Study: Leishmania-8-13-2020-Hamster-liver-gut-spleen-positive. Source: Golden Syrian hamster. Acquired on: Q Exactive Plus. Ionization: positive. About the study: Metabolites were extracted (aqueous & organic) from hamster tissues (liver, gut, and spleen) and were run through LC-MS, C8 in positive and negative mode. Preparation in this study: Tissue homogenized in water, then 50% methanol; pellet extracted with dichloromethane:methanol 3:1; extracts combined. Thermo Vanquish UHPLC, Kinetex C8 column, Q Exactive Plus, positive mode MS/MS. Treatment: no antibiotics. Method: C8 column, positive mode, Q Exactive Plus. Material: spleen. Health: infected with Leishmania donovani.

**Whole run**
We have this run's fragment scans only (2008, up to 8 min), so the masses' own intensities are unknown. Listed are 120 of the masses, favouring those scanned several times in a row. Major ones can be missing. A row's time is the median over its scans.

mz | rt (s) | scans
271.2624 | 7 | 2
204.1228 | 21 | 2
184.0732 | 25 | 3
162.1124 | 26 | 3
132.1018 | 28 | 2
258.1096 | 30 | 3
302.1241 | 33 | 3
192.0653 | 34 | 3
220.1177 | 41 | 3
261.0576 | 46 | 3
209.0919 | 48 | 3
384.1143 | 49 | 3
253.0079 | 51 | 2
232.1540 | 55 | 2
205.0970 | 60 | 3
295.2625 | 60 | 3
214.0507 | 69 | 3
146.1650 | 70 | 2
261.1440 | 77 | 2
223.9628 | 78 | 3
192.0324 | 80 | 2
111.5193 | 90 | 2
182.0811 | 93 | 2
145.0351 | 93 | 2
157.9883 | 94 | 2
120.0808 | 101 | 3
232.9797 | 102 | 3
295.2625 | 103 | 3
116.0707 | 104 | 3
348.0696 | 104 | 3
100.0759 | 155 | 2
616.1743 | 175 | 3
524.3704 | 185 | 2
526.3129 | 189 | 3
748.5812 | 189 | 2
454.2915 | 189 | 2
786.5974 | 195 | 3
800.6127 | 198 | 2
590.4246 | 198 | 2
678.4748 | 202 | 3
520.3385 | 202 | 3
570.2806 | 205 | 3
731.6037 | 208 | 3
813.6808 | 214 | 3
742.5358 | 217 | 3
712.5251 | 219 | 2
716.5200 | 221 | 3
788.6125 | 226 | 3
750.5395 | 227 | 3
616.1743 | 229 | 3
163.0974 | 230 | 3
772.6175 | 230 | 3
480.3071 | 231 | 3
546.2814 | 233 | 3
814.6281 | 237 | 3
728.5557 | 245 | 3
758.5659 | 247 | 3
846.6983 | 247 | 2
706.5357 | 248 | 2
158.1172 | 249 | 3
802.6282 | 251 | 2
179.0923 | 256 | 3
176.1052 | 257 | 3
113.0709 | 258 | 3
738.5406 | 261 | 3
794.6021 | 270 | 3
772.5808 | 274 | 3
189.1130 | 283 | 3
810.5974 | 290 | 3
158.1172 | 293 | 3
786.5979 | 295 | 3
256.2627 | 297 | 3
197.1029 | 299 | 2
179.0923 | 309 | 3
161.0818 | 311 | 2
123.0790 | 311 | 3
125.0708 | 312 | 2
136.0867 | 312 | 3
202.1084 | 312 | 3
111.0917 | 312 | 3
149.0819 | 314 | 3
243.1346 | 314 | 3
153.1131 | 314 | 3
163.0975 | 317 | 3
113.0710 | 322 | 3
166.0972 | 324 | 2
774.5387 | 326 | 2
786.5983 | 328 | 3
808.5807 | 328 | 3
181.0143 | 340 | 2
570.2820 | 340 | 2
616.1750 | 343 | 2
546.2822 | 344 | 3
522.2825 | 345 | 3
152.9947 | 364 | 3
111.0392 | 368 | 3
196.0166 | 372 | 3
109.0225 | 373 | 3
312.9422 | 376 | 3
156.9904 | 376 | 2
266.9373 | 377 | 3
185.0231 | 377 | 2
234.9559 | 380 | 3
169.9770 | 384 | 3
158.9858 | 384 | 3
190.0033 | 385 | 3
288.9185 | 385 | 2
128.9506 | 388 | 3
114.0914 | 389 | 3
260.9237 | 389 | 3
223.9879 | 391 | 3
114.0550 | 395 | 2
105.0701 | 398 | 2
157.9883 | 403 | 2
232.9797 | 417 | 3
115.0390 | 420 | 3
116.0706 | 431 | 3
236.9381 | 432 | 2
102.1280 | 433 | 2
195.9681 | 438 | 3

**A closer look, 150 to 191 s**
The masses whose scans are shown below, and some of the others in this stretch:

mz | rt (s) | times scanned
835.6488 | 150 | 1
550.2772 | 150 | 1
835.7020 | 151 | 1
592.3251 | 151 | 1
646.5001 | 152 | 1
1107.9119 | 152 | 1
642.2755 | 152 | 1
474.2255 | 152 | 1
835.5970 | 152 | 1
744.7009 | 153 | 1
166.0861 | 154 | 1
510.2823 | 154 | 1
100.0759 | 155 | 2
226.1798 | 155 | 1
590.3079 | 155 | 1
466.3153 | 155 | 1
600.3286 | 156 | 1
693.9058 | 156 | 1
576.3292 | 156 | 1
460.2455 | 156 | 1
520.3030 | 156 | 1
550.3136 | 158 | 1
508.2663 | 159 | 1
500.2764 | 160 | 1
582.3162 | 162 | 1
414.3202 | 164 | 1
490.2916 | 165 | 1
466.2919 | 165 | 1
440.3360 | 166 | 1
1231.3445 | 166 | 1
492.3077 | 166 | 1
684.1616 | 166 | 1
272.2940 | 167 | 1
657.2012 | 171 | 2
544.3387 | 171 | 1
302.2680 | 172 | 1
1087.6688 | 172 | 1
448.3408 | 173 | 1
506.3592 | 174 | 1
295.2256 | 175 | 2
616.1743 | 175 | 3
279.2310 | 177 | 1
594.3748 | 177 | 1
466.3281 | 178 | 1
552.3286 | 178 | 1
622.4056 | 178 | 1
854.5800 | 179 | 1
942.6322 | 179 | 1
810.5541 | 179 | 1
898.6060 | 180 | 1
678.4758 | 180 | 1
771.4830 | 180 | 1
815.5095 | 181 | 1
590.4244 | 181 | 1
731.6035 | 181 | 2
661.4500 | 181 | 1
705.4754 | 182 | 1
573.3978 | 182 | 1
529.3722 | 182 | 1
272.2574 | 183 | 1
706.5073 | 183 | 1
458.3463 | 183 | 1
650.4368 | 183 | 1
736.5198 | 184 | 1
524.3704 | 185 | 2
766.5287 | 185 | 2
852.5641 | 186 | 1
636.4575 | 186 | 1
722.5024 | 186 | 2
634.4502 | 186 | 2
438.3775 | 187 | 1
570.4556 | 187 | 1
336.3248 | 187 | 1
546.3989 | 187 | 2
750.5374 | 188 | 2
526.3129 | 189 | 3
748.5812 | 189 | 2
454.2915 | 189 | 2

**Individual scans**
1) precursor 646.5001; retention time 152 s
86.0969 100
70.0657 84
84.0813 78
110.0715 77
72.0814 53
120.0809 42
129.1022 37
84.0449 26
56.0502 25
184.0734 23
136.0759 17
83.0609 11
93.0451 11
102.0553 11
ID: Small ions: 120.0809 C8H10N+, 102.0553 C4H8NO2+, 93.0451 C5H5N2+, 86.0969 C5H12N+, 84.0813 C5H10N+, 84.0449 C4H6NO+, 83.0609 C4H7N2+, 72.0814 C4H10N+, 70.0657 C4H8N+, 56.0502 C3H6N+. No formula scored well. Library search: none.

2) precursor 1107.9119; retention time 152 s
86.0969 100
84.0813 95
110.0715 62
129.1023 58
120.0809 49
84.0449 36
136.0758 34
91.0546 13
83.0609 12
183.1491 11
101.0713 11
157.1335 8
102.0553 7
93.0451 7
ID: Small ions: 120.0809 C8H10N+, 102.0553 C4H8NO2+, 101.0713 C4H9N2O+, 93.0451 C5H5N2+, 91.0546 C7H7+, 86.0969 C5H12N+, 84.0813 C5H10N+, 84.0449 C4H6NO+, 83.0609 C4H7N2+. No formula scored well. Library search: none.

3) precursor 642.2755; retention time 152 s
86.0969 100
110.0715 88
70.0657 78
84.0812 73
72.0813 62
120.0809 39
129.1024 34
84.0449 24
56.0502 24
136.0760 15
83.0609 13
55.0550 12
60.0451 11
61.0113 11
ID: Small ions: 120.0809 C8H10N+, 110.0715 C5H8N3+, 86.0969 C5H12N+, 84.0812 C5H10N+, 84.0449 C4H6NO+, 83.0609 C4H7N2+, 72.0813 C4H10N+, 70.0657 C4H8N+, 60.0451 C2H6NO+, 56.0502 C3H6N+, 55.0550 C4H7+. No formula scored well. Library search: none.

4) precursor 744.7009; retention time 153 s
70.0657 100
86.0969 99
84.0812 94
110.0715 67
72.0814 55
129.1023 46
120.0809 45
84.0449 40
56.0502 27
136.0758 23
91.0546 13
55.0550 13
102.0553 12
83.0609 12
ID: Small ions: 120.0809 C8H10N+, 110.0715 C5H8N3+, 102.0553 C4H8NO2+, 91.0546 C7H7+, 86.0969 C5H12N+, 84.0812 C5H10N+, 84.0449 C4H6NO+, 83.0609 C4H7N2+, 72.0814 C4H10N+, 70.0657 C4H8N+, 56.0502 C3H6N+, 55.0550 C4H7+. No formula scored well. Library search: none.

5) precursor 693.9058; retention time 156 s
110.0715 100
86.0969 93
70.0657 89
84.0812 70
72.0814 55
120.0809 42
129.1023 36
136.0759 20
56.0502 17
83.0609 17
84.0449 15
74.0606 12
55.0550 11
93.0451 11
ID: Small ions: 120.0809 C8H10N+, 93.0451 C5H5N2+, 86.0969 C5H12N+, 84.0812 C5H10N+, 84.0449 C4H6NO+, 83.0609 C4H7N2+, 74.0606 C3H8NO+, 72.0814 C4H10N+, 70.0657 C4H8N+, 56.0502 C3H6N+, 55.0550 C4H7+. No formula scored well. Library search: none.

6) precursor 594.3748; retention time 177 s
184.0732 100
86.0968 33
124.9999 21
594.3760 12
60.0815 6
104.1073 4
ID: Likely the lipid PC 21:1;O (C29H57NO9P, [M]+).
Fragment ions:
- 594.3760 = C29H57NO9P+ (precursor)
- 184.0732 = C5H15NO4P+
- 124.9999 = C2H6O4P+
- 86.0968 = C5H12N+
- 60.0815 = C3H10N+

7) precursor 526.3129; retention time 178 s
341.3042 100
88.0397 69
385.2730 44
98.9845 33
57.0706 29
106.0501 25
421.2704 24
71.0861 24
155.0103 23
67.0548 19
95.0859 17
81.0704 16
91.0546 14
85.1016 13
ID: A weak lead: LPS 18:0, C24H48NO9P, [M+H]+.
Fragment ions:
- 421.2704 = C21H42O6P+ loss of C3H7NO3
- 385.2730 = C18H42O6P+ loss of C6H7NO3
- 341.3042 = C21H41O3+ loss of C3H8NO6P
- 155.0103 = C3H8O5P+
- 106.0501 = C3H8NO3+
- 98.9845 = H4O4P+
- 95.0859 = C7H11+
- 91.0546 = C7H7+
- 88.0397 = C3H6NO2+
- 85.1016 = C6H13+
- 81.0704 = C6H9+
- 71.0861 = C5H11+
- 67.0548 = C5H7+
- 57.0706 = C4H9+

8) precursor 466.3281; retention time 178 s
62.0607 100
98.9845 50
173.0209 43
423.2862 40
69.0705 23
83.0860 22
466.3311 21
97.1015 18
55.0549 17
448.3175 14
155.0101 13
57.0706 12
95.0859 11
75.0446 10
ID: Ion C23H49NO6P+, likely [M+H]+ of C23H48NO6P; structure open. Class: Glycerophospholipids.
Fragment ions:
- 466.3311 = C23H49NO6P+ (precursor)
- 448.3175 = C23H47NO5P+ loss of H2O
- 423.2862 = C21H44O6P+ loss of C2H5N
- 173.0209 = C3H10O6P+
- 155.0101 = C3H8O5P+
- 98.9845 = H4O4P+
- 97.1015 = C7H13+
- 95.0859 = C7H11+
- 83.0860 = C6H11+
- 75.0446 = C3H7O2+
- 69.0705 = C5H9+
- 62.0607 = C2H8NO+
- 57.0706 = C4H9+
- 55.0549 = C4H7+

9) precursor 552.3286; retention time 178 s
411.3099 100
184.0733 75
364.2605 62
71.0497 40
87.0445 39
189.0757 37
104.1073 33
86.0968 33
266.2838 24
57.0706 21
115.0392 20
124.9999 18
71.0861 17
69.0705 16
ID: Tentative composition C26H51NO9P+. Class: Glycerophospholipids.
Fragment ions:
- 411.3099 = C24H43O5+ loss of C2H8NO4P
- 364.2605 = C18H39NO4P+ loss of C8H12O5
- 266.2838 = C18H36N+
- 189.0757 = C8H13O5+
- 184.0733 = C5H15NO4P+
- 124.9999 = C2H6O4P+
- 115.0392 = C5H7O3+
- 104.1073 = C5H14NO+
- 87.0445 = C4H7O2+
- 86.0968 = C5H12N+
- 71.0861 = C5H11+
- 71.0497 = C4H7O+
- 69.0705 = C5H9+
- 57.0706 = C4H9+

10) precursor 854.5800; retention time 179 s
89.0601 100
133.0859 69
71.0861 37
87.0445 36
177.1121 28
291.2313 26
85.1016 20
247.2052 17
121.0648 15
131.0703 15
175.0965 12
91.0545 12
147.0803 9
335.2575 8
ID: [M+NH4]+ of C43H80O15; a weak lead is CCCCCCCCCc1ccc(OCCOCCOCCOCCOCCOCCOCCOCCOCCOCCOCCOCCOCCOCCO)cc1 or something close to it.
Possible structures for C43H80O15 [M+NH4]+ (probability):
- CCCCCCCCCc1ccc(OCCOCCOCCOCCOCCOCCOCCOCCOCCOCCOCCOCCOCCOCCO)cc1, p=0.33
- CCC(C)CCC(CC)c1ccc(OCCOCCOCCOCCOCCOCCOCCOCCOCCOCCOCCOCCOCCOCCO)cc1, p=0.06
- CCCCCCC(C)(C)c1ccc(OCCOCCOCCOCCOCCOCCOCCOCCOCCOCCOCCOCCOCCOCCO)cc1, p=0.04
- other, p=0.57
Fragment ions:
- 335.2575 = C21H35O3+
- 291.2313 = C19H31O2+
- 247.2052 = C17H27O+
- 177.1121 = C8H17O4+
- 175.0965 = C8H15O4+
- 147.0803 = C10H11O+
- 133.0859 = C6H13O3+
- 131.0703 = C6H11O3+
- 121.0648 = C8H9O+
- 91.0545 = C7H7+
- 89.0601 = C4H9O2+
- 87.0445 = C4H7O2+
- 85.1016 = C6H13+
- 71.0861 = C5H11+

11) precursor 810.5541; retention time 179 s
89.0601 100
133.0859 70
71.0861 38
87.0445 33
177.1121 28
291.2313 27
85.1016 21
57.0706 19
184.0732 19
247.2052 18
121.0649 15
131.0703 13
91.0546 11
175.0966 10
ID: [M+NH4]+ of C41H76O14, probably CCCCCCCCCc1ccc(OCCOCCOCCOCCOCCOCCOCCOCCOCCOCCOCCOCCOCCO)cc1.
Possible structures for C41H76O14 [M+NH4]+ (probability):
- CCCCCCCCCc1ccc(OCCOCCOCCOCCOCCOCCOCCOCCOCCOCCOCCOCCOCCO)cc1, p=0.78
- other, p=0.22
Fragment ions:
- 291.2313 = C19H31O2+ from *CCOCCOc1ccc(CCCCCCCCC)cc1
- 247.2052 = C17H27O+ from *CCOc1ccc(CCCCCCCCC)cc1
- 177.1121 = C8H17O4+ from *CCOCCOCCOCCO
- 175.0966 = C8H15O4+
- 133.0859 = C6H13O3+ from *CCOCCOCCO
- 131.0703 = C6H11O3+
- 121.0649 = C8H9O+
- 91.0546 = C7H7+ benzyl/tropylium
- 89.0601 = C4H9O2+ from *CCOCCO
- 87.0445 = C4H7O2+
- 85.1016 = C6H13+ from *CCCCCC
- 71.0861 = C5H11+ from *CCCCC
- 57.0706 = C4H9+ from *CCCC

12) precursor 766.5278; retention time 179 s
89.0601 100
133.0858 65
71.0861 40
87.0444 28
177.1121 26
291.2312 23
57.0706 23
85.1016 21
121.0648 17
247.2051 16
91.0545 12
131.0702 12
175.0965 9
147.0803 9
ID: [M+NH4]+ of C39H72O13; a weak lead is CCCCCCCCCc1ccc(OCCOCCOCCOCCOCCOCCOCCOCCOCCOCCOCCOCCO)cc1 or something close to it.
Possible structures for C39H72O13 [M+NH4]+ (probability):
- CCCCCCCCCc1ccc(OCCOCCOCCOCCOCCOCCOCCOCCOCCOCCOCCOCCO)cc1, p=0.33
- CCCCCCC(C)(C)c1ccc(OCCOCCOCCOCCOCCOCCOCCOCCOCCOCCOCCOCCO)cc1, p=0.04
- other, p=0.63
Fragment ions:
- 291.2312 = C19H31O2+
- 247.2051 = C17H27O+
- 177.1121 = C8H17O4+
- 175.0965 = C8H15O4+
- 147.0803 = C10H11O+
- 133.0858 = C6H13O3+
- 131.0702 = C6H11O3+
- 121.0648 = C8H9O+
- 91.0545 = C7H7+
- 89.0601 = C4H9O2+
- 87.0444 = C4H7O2+
- 85.1016 = C6H13+
- 71.0861 = C5H11+
- 57.0706 = C4H9+

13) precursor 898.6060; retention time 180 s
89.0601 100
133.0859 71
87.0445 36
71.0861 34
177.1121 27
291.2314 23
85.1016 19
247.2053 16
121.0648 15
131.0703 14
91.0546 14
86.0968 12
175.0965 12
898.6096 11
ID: [M+NH4]+ of C45H84O16; a weak lead is CCCCCCCCCc1ccc(OCCOCCOCCOCCOCCOCCOCCOCCOCCOCCOCCOCCOCCOCCOCCO)cc1 or something close to it.
Possible structures for C45H84O16 [M+NH4]+ (probability):
- CCCCCCCCCc1ccc(OCCOCCOCCOCCOCCOCCOCCOCCOCCOCCOCCOCCOCCOCCOCCO)cc1, p=0.39
- CCC(C)CCC(CC)c1ccc(OCCOCCOCCOCCOCCOCCOCCOCCOCCOCCOCCOCCOCCOCCOCCO)cc1, p=0.04
- other, p=0.57
Fragment ions:
- 898.6096 = C45H88NO16+ (precursor)
- 291.2314 = C19H31O2+
- 247.2053 = C17H27O+
- 177.1121 = C8H17O4+
- 175.0965 = C8H15O4+
- 133.0859 = C6H13O3+
- 131.0703 = C6H11O3+
- 121.0648 = C8H9O+
- 91.0546 = C7H7+
- 89.0601 = C4H9O2+
- 87.0445 = C4H7O2+
- 85.1016 = C6H13+
- 71.0861 = C5H11+

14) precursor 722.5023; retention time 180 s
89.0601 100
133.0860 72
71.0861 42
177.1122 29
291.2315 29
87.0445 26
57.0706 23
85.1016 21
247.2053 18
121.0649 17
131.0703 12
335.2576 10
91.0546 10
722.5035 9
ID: [M+NH4]+ of C37H68O12; a weak lead is CCCCCCCCCc1ccc(OCCOCCOCCOCCOCCOCCOCCOCCOCCOCCOCCO)cc1 or something close to it. Class: Phenol ethers.
Possible structures for C37H68O12 [M+NH4]+ (probability):
- CCCCCCCCCc1ccc(OCCOCCOCCOCCOCCOCCOCCOCCOCCOCCOCCO)cc1, p=0.37
- CCCCCCC(C)(C)c1ccc(OCCOCCOCCOCCOCCOCCOCCOCCOCCOCCOCCO)cc1, p=0.11
- CCC(C)CCC(CC)c1ccc(OCCOCCOCCOCCOCCOCCOCCOCCOCCOCCOCCO)cc1, p=0.06
- other, p=0.46
Fragment ions:
- 722.5035 = C37H72NO12+ (precursor)
- 335.2576 = C21H35O3+
- 291.2315 = C19H31O2+
- 247.2053 = C17H27O+
- 177.1122 = C8H17O4+
- 133.0860 = C6H13O3+
- 131.0703 = C6H11O3+
- 121.0649 = C8H9O+
- 91.0546 = C7H7+
- 89.0601 = C4H9O2+
- 87.0445 = C4H7O2+
- 85.1016 = C6H13+
- 71.0861 = C5H11+
- 57.0706 = C4H9+

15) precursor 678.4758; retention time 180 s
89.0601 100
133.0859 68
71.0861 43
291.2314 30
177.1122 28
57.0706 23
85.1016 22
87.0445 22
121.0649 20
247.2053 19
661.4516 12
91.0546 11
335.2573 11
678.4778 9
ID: [M+NH4]+ of C35H64O11; a weak lead is CCCCCCCCCc1ccc(OCCOCCOCCOCCOCCOCCOCCOCCOCCOCCO)cc1 or something close to it.
Possible structures for C35H64O11 [M+NH4]+ (probability):
- CCCCCCCCCc1ccc(OCCOCCOCCOCCOCCOCCOCCOCCOCCOCCO)cc1, p=0.17
- CCCCCCC(C)(C)c1ccc(OCCOCCOCCOCCOCCOCCOCCOCCOCCOCCO)cc1, p=0.14
- CC(C)CC(C)CC(C)c1ccc(OCCOCCOCCOCCOCCOCCOCCOCCOCCOCCO)cc1, p=0.06
- other, p=0.63
Fragment ions:
- 678.4778 = C35H68NO11+ (precursor)
- 661.4516 = C35H65O11+ loss of NH3
- 335.2573 = C21H35O3+
- 291.2314 = C19H31O2+
- 247.2053 = C17H27O+
- 177.1122 = C8H17O4+
- 133.0859 = C6H13O3+
- 121.0649 = C8H9O+
- 91.0546 = C7H7+
- 89.0601 = C4H9O2+
- 87.0445 = C4H7O2+
- 85.1016 = C6H13+
- 71.0861 = C5H11+
- 57.0706 = C4H9+

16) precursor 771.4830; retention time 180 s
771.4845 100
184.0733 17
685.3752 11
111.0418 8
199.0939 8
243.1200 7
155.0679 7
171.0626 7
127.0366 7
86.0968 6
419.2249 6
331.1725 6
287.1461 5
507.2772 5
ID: Comes out with scan 12, and the two masses fit one molecule, C39H72O13, as [M+NH4]+ there and [M+Na]+ here. From this scan alone: Small ions: 86.0968 C5H12N+. No formula scored well. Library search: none.

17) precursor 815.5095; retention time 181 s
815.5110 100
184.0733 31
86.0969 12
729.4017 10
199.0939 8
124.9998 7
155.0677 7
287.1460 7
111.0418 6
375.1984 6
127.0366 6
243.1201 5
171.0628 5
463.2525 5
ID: Elutes with scan 11, and the two masses fit one molecule, C41H76O14, as [M+NH4]+ there and [M+Na]+ here. From this scan alone: Small ions: 86.0969 C5H12N+. No formula scored well. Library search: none.

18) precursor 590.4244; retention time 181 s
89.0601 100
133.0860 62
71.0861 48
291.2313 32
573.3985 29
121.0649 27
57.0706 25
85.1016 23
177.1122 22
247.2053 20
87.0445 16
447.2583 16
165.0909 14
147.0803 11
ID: [M+NH4]+ of C31H56O9; a weak lead is CCCCCCCCCc1ccc(OCCOCCOCCOCCOCCOCCOCCOCCO)cc1 or something close to it.
Possible structures for C31H56O9 [M+NH4]+ (probability):
- CCCCCCCCCc1ccc(OCCOCCOCCOCCOCCOCCOCCOCCO)cc1, p=0.30
- CCCCCCC(C)(C)c1ccc(OCCOCCOCCOCCOCCOCCOCCOCCO)cc1, p=0.20
- other, p=0.50
Fragment ions:
- 573.3985 = C31H57O9+ loss of NH3
- 447.2583 = C22H39O9+ loss of C9H21N
- 291.2313 = C19H31O2+
- 247.2053 = C17H27O+
- 165.0909 = C10H13O2+
- 147.0803 = C10H11O+
- 121.0649 = C8H9O+
- 87.0445 = C4H7O2+
- 85.1016 = C6H13+
- 71.0861 = C5H11+
- 57.0706 = C4H9+

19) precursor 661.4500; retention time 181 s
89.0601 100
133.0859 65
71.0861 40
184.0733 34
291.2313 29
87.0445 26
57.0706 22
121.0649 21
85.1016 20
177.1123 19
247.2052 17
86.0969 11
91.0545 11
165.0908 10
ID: Comes out with scan 15, and the two masses fit one molecule, C35H64O11, as [M+NH4]+ there and [M+H]+ here. Without that clue: Small ions: 91.0545 C7H7+, 89.0601 C4H9O2+, 87.0445 C4H7O2+, 86.0969 C5H12N+, 85.1016 C6H13+, 71.0861 C5H11+, 57.0706 C4H9+. No formula scored well. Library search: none.

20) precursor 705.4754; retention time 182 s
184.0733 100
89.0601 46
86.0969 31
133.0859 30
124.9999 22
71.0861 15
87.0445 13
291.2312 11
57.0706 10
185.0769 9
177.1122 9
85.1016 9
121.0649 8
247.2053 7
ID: Comes out with scan 14, and the two masses fit one molecule, C37H68O12, as [M+NH4]+ there and [M+H]+ here. From this scan alone: Small ions: 89.0601 C4H9O2+, 87.0445 C4H7O2+, 86.0969 C5H12N+, 85.1016 C6H13+, 71.0861 C5H11+, 57.0706 C4H9+. No formula scored well. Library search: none.

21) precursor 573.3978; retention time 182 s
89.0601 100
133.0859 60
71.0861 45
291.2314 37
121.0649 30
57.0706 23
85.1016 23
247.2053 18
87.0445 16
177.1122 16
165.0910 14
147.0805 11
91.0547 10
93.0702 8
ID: Appears at about the same time as scan 18, and together they fit one molecule, C31H56O9, as [M+NH4]+ there and [M+H]+ here. [M+H]+ of C31H56O9; a weak lead is CCCCCCCCCc1ccc(OCCOCCOCCOCCOCCOCCOCCOCCO)cc1 or something close to it.
Possible structures for C31H56O9 [M+H]+ (probability):
- CCCCCCCCCc1ccc(OCCOCCOCCOCCOCCOCCOCCOCCO)cc1, p=0.25
- CCCCCCC(C)(C)c1ccc(OCCOCCOCCOCCOCCOCCOCCOCCO)cc1, p=0.06
- CCC(C)CCC(CC)c1ccc(OCCOCCOCCOCCOCCOCCOCCOCCO)cc1, p=0.03
- other, p=0.66
Fragment ions:
- 291.2314 = C19H31O2+
- 247.2053 = C17H27O+
- 165.0910 = C10H13O2+
- 147.0805 = C10H11O+
- 121.0649 = C8H9O+
- 93.0702 = C7H9+
- 91.0547 = C7H7+
- 87.0445 = C4H7O2+
- 85.1016 = C6H13+
- 71.0861 = C5H11+
- 57.0706 = C4H9+

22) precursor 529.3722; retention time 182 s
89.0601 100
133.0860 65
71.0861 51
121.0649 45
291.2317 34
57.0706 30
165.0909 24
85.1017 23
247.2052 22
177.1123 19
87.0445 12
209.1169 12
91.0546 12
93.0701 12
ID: Ion C29H53O8+, likely [M+H]+ of C29H52O8; structure open.
Possible structures for C29H52O8 [M+H]+ (probability):
- CCCCCCCCCc1ccc(OCCOCCOCCOCCOCCOCCOCCO)cc1, p=0.22
- CCCCCCC(C)(C)c1ccc(OCCOCCOCCOCCOCCOCCOCCO)cc1, p=0.15
- other, p=0.63
Fragment ions:
- 291.2317 = C19H31O2+
- 247.2052 = C17H27O+
- 209.1169 = C12H17O3+
- 165.0909 = C10H13O2+
- 121.0649 = C8H9O+
- 93.0701 = C7H9+
- 91.0546 = C7H7+
- 87.0445 = C4H7O2+
- 85.1017 = C6H13+
- 71.0861 = C5H11+
- 57.0706 = C4H9+

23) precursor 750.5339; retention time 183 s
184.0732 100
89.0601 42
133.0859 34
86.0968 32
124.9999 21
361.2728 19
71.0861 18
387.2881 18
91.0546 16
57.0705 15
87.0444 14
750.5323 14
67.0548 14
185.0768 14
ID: Small ions: 91.0546 C7H7+, 89.0601 C4H9O2+, 87.0444 C4H7O2+, 86.0968 C5H12N+, 71.0861 C5H11+, 67.0548 C5H7+, 57.0705 C4H9+. No formula scored well. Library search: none.

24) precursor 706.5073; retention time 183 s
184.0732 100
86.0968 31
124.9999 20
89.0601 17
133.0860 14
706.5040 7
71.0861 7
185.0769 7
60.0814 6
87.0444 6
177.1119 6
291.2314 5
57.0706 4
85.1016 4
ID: Small ions: 89.0601 C4H9O2+, 87.0444 C4H7O2+, 86.0968 C5H12N+, 71.0861 C5H11+, 60.0814 C3H10N+. No formula scored well. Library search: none.

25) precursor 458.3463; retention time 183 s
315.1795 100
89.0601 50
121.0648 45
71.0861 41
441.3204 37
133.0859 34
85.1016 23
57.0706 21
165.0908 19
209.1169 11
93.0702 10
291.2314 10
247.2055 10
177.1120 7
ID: Ion C25H48NO6+, likely [M+NH4]+ of C25H44O6; structure open. Class: Benzene and substituted derivatives.
Possible structures for C25H44O6 [M+NH4]+ (probability):
- CCCCCCC(C)(C)c1ccc(OCCOCCOCCOCCOCCO)cc1, p=0.28
- CCCCCCCCCc1ccc(OCCOCCOCCOCCOCCO)cc1, p=0.14
- other, p=0.58
Fragment ions:
- 441.3204 = C25H45O6+ loss of NH3
- 315.1795 = C16H27O6+ loss of C9H21N
- 247.2055 = C17H27O+
- 209.1169 = C12H17O3+
- 165.0908 = C10H13O2+
- 121.0648 = C8H9O+
- 93.0702 = C7H9+
- 85.1016 = C6H13+
- 71.0861 = C5H11+
- 57.0706 = C4H9+

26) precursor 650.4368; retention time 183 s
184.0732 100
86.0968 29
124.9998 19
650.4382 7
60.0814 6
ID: Likely the lipid PC 25:1;O (C33H65NO9P, [M]+).
Fragment ions:
- 650.4382 = C33H65NO9P+ (precursor)
- 184.0732 = C5H15NO4P+
- 124.9998 = C2H6O4P+
- 86.0968 = C5H12N+
- 60.0814 = C3H10N+

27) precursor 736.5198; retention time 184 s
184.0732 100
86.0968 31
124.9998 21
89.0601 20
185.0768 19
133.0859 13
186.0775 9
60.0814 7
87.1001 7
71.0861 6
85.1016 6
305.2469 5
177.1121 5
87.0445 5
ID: Small ions: 89.0601 C4H9O2+, 86.0968 C5H12N+, 85.1016 C6H13+, 71.0861 C5H11+, 60.0814 C3H10N+. No formula scored well. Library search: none.

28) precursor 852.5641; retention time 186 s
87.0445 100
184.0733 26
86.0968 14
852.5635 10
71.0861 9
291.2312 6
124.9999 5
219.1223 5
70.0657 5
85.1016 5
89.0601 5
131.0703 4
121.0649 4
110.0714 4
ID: Ion C43H82NO15+, likely [M+NH4]+ of C43H78O15; structure open.
Possible structures for C43H78O15 [M+NH4]+ (probability):
- CCCCCCCCCc1ccc(OCCOCCOCCOCCOCCOCCOCCOCCOCCOCCOCCOCCOCCOC(C)=O)cc1 (in silico), p=0.19
- CCCCCCCCCc1ccc(OCCOCCOCCOCCOCCOCCOCCOCCOCCOCCOCCOCCOCCC(=O)OC)cc1, p=0.03
- other, p=0.78
Fragment ions:
- 852.5635 = C43H82NO15+ (precursor)
- 291.2312 = C19H31O2+
- 219.1223 = C10H19O5+
- 131.0703 = C6H11O3+
- 121.0649 = C8H9O+
- 89.0601 = C4H9O2+
- 87.0445 = C4H7O2+
- 85.1016 = C6H13+
- 71.0861 = C5H11+

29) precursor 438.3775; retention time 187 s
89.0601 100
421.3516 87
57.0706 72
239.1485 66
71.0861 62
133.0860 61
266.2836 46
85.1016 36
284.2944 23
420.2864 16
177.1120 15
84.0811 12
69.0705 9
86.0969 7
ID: Ion C23H52NO6+, likely [M+NH4]+ of C23H48O6; structure open. Class: Organooxygen compounds.
Fragment ions:
- 421.3516 = C23H49O6+ loss of NH3
- 239.1485 = C10H23O6+ loss of C13H29N
- 85.1016 = C6H13+
- 71.0861 = C5H11+
- 69.0705 = C5H9+
- 57.0706 = C4H9+

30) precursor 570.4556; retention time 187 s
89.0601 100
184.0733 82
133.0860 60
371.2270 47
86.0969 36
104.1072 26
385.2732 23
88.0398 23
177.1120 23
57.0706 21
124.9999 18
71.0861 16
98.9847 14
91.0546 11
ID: Small ions: 104.1072 C5H14NO+, 91.0546 C7H7+, 89.0601 C4H9O2+, 88.0398 C3H6NO2+, 86.0969 C5H12N+, 71.0861 C5H11+, 57.0706 C4H9+. No formula scored well. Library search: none.

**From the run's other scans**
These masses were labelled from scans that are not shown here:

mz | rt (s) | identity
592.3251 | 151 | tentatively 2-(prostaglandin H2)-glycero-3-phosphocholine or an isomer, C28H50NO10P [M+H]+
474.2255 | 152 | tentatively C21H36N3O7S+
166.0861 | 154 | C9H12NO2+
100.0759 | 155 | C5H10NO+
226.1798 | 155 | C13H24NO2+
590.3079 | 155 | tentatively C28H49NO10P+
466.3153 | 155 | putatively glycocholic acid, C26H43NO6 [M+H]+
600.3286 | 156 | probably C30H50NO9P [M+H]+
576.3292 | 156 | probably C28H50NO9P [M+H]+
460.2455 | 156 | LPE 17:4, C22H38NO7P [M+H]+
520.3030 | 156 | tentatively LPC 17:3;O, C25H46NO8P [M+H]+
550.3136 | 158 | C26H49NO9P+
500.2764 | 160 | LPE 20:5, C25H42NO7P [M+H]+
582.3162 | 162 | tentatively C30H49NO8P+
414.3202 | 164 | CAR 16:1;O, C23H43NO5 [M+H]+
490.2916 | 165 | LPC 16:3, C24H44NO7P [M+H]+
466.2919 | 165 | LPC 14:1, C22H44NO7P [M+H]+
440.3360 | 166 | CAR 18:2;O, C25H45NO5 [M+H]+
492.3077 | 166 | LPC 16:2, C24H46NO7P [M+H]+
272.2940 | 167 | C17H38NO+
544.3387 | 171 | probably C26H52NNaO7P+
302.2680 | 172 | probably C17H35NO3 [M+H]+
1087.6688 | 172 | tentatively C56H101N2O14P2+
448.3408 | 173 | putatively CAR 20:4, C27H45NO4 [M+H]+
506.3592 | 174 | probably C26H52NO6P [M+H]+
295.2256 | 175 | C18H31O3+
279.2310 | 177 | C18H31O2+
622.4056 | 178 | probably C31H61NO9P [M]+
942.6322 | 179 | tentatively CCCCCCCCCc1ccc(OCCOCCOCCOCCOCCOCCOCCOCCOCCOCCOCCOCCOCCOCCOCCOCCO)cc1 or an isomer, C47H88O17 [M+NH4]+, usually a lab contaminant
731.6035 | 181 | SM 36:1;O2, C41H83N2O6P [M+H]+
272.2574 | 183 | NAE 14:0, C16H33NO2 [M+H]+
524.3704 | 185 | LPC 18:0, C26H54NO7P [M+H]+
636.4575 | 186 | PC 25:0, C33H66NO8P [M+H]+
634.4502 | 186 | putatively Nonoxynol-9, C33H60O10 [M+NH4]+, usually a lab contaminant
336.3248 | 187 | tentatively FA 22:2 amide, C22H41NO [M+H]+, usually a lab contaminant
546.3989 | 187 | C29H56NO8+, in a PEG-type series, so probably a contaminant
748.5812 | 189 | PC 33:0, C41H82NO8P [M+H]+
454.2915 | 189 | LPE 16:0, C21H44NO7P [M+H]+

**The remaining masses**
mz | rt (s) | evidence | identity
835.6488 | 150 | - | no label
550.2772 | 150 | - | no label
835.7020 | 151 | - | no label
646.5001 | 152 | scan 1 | no label
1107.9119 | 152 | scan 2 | no label
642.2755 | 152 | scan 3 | no label
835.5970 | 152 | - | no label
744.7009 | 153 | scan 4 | no label
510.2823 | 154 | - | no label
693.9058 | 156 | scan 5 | no label
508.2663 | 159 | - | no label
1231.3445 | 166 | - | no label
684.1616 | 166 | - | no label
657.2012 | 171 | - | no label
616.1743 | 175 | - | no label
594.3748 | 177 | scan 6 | likely PC 21:1;O, C29H57NO9P [M]+
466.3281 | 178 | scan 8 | probably C23H48NO6P [M+H]+
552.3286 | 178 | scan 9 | tentatively C26H51NO9P+
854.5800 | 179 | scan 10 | tentatively CCCCCCCCCc1ccc(OCCOCCOCCOCCOCCOCCOCCOCCOCCOCCOCCOCCOCCOCCO)cc1 or an isomer, C43H80O15 [M+NH4]+, usually a lab contaminant
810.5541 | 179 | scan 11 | likely CCCCCCCCCc1ccc(OCCOCCOCCOCCOCCOCCOCCOCCOCCOCCOCCOCCOCCO)cc1, C41H76O14 [M+NH4]+, usually a lab contaminant
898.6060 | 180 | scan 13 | tentatively CCCCCCCCCc1ccc(OCCOCCOCCOCCOCCOCCOCCOCCOCCOCCOCCOCCOCCOCCOCCO)cc1 or an isomer, C45H84O16 [M+NH4]+, usually a lab contaminant
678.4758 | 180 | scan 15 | tentatively CCCCCCCCCc1ccc(OCCOCCOCCOCCOCCOCCOCCOCCOCCOCCO)cc1 or an isomer, C35H64O11 [M+NH4]+, usually a lab contaminant
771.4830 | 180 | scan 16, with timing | probably [M+Na]+ of the molecule that gives 766.5287 (C39H72O13), usually a lab contaminant
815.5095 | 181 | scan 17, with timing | probably [M+Na]+ of the molecule that gives 810.5541 (C41H76O14), usually a lab contaminant
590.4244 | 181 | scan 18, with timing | probably [M+NH4]+ of the molecule that gives 573.3978 (tentatively CCCCCCCCCc1ccc(OCCOCCOCCOCCOCCOCCOCCOCCO)cc1 or an isomer), usually a lab contaminant
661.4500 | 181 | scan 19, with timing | probably [M+H]+ of the molecule that gives 678.4758 (C35H64O11), usually a lab contaminant
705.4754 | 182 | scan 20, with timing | probably [M+H]+ of the molecule that gives 722.5024 (C37H68O12), usually a lab contaminant
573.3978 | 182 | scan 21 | tentatively CCCCCCCCCc1ccc(OCCOCCOCCOCCOCCOCCOCCOCCO)cc1 or an isomer, C31H56O9 [M+H]+, usually a lab contaminant
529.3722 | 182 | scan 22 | probably C29H52O8 [M+H]+
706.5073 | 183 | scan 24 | no label
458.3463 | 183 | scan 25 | probably C25H44O6 [M+NH4]+
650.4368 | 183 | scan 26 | likely PC 25:1;O, C33H65NO9P [M]+
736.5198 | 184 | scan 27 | no label
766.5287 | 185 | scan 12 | tentatively CCCCCCCCCc1ccc(OCCOCCOCCOCCOCCOCCOCCOCCOCCOCCOCCOCCO)cc1 or an isomer, C39H72O13 [M+NH4]+, usually a lab contaminant
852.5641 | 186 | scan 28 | probably C43H78O15 [M+NH4]+
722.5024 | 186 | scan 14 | tentatively CCCCCCCCCc1ccc(OCCOCCOCCOCCOCCOCCOCCOCCOCCOCCOCCO)cc1 or an isomer, C37H68O12 [M+NH4]+, usually a lab contaminant
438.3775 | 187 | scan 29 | probably C23H48O6 [M+NH4]+
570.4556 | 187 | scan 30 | no label
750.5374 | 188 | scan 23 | no label
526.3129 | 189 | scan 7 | tentatively LPS 18:0, C24H48NO9P [M+H]+

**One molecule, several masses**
- At 179 s, 2 masses probably come from one molecule, likely CCCCCCCCCc1ccc(OCCOCCOCCOCCOCCOCCOCCOCCOCCOCCOCCOCCOCCO)cc1 (C41H76O14), usually a lab contaminant: 810.5541 [M+NH4]+ and 815.5095 [M+Na]+.
- At 180 s, 2 masses probably come from one molecule, tentatively CCCCCCCCCc1ccc(OCCOCCOCCOCCOCCOCCOCCOCCOCCOCCO)cc1 or an isomer (C35H64O11), usually a lab contaminant: 678.4758 [M+NH4]+ and 661.4500 [M+H]+.
- At 182 s, 2 masses probably come from one molecule, tentatively CCCCCCCCCc1ccc(OCCOCCOCCOCCOCCOCCOCCOCCO)cc1 or an isomer (C31H56O9), usually a lab contaminant: 573.3978 [M+H]+ and 590.4244 [M+NH4]+.
- At 185 s, 2 masses probably come from one molecule, tentatively CCCCCCCCCc1ccc(OCCOCCOCCOCCOCCOCCOCCOCCOCCOCCOCCOCCO)cc1 or an isomer (C39H72O13), usually a lab contaminant: 766.5287 [M+NH4]+ and 771.4830 [M+Na]+.
- At 186 s, 2 masses probably come from one molecule, tentatively CCCCCCCCCc1ccc(OCCOCCOCCOCCOCCOCCOCCOCCOCCOCCOCCO)cc1 or an isomer (C37H68O12), usually a lab contaminant: 722.5024 [M+NH4]+ and 705.4754 [M+H]+.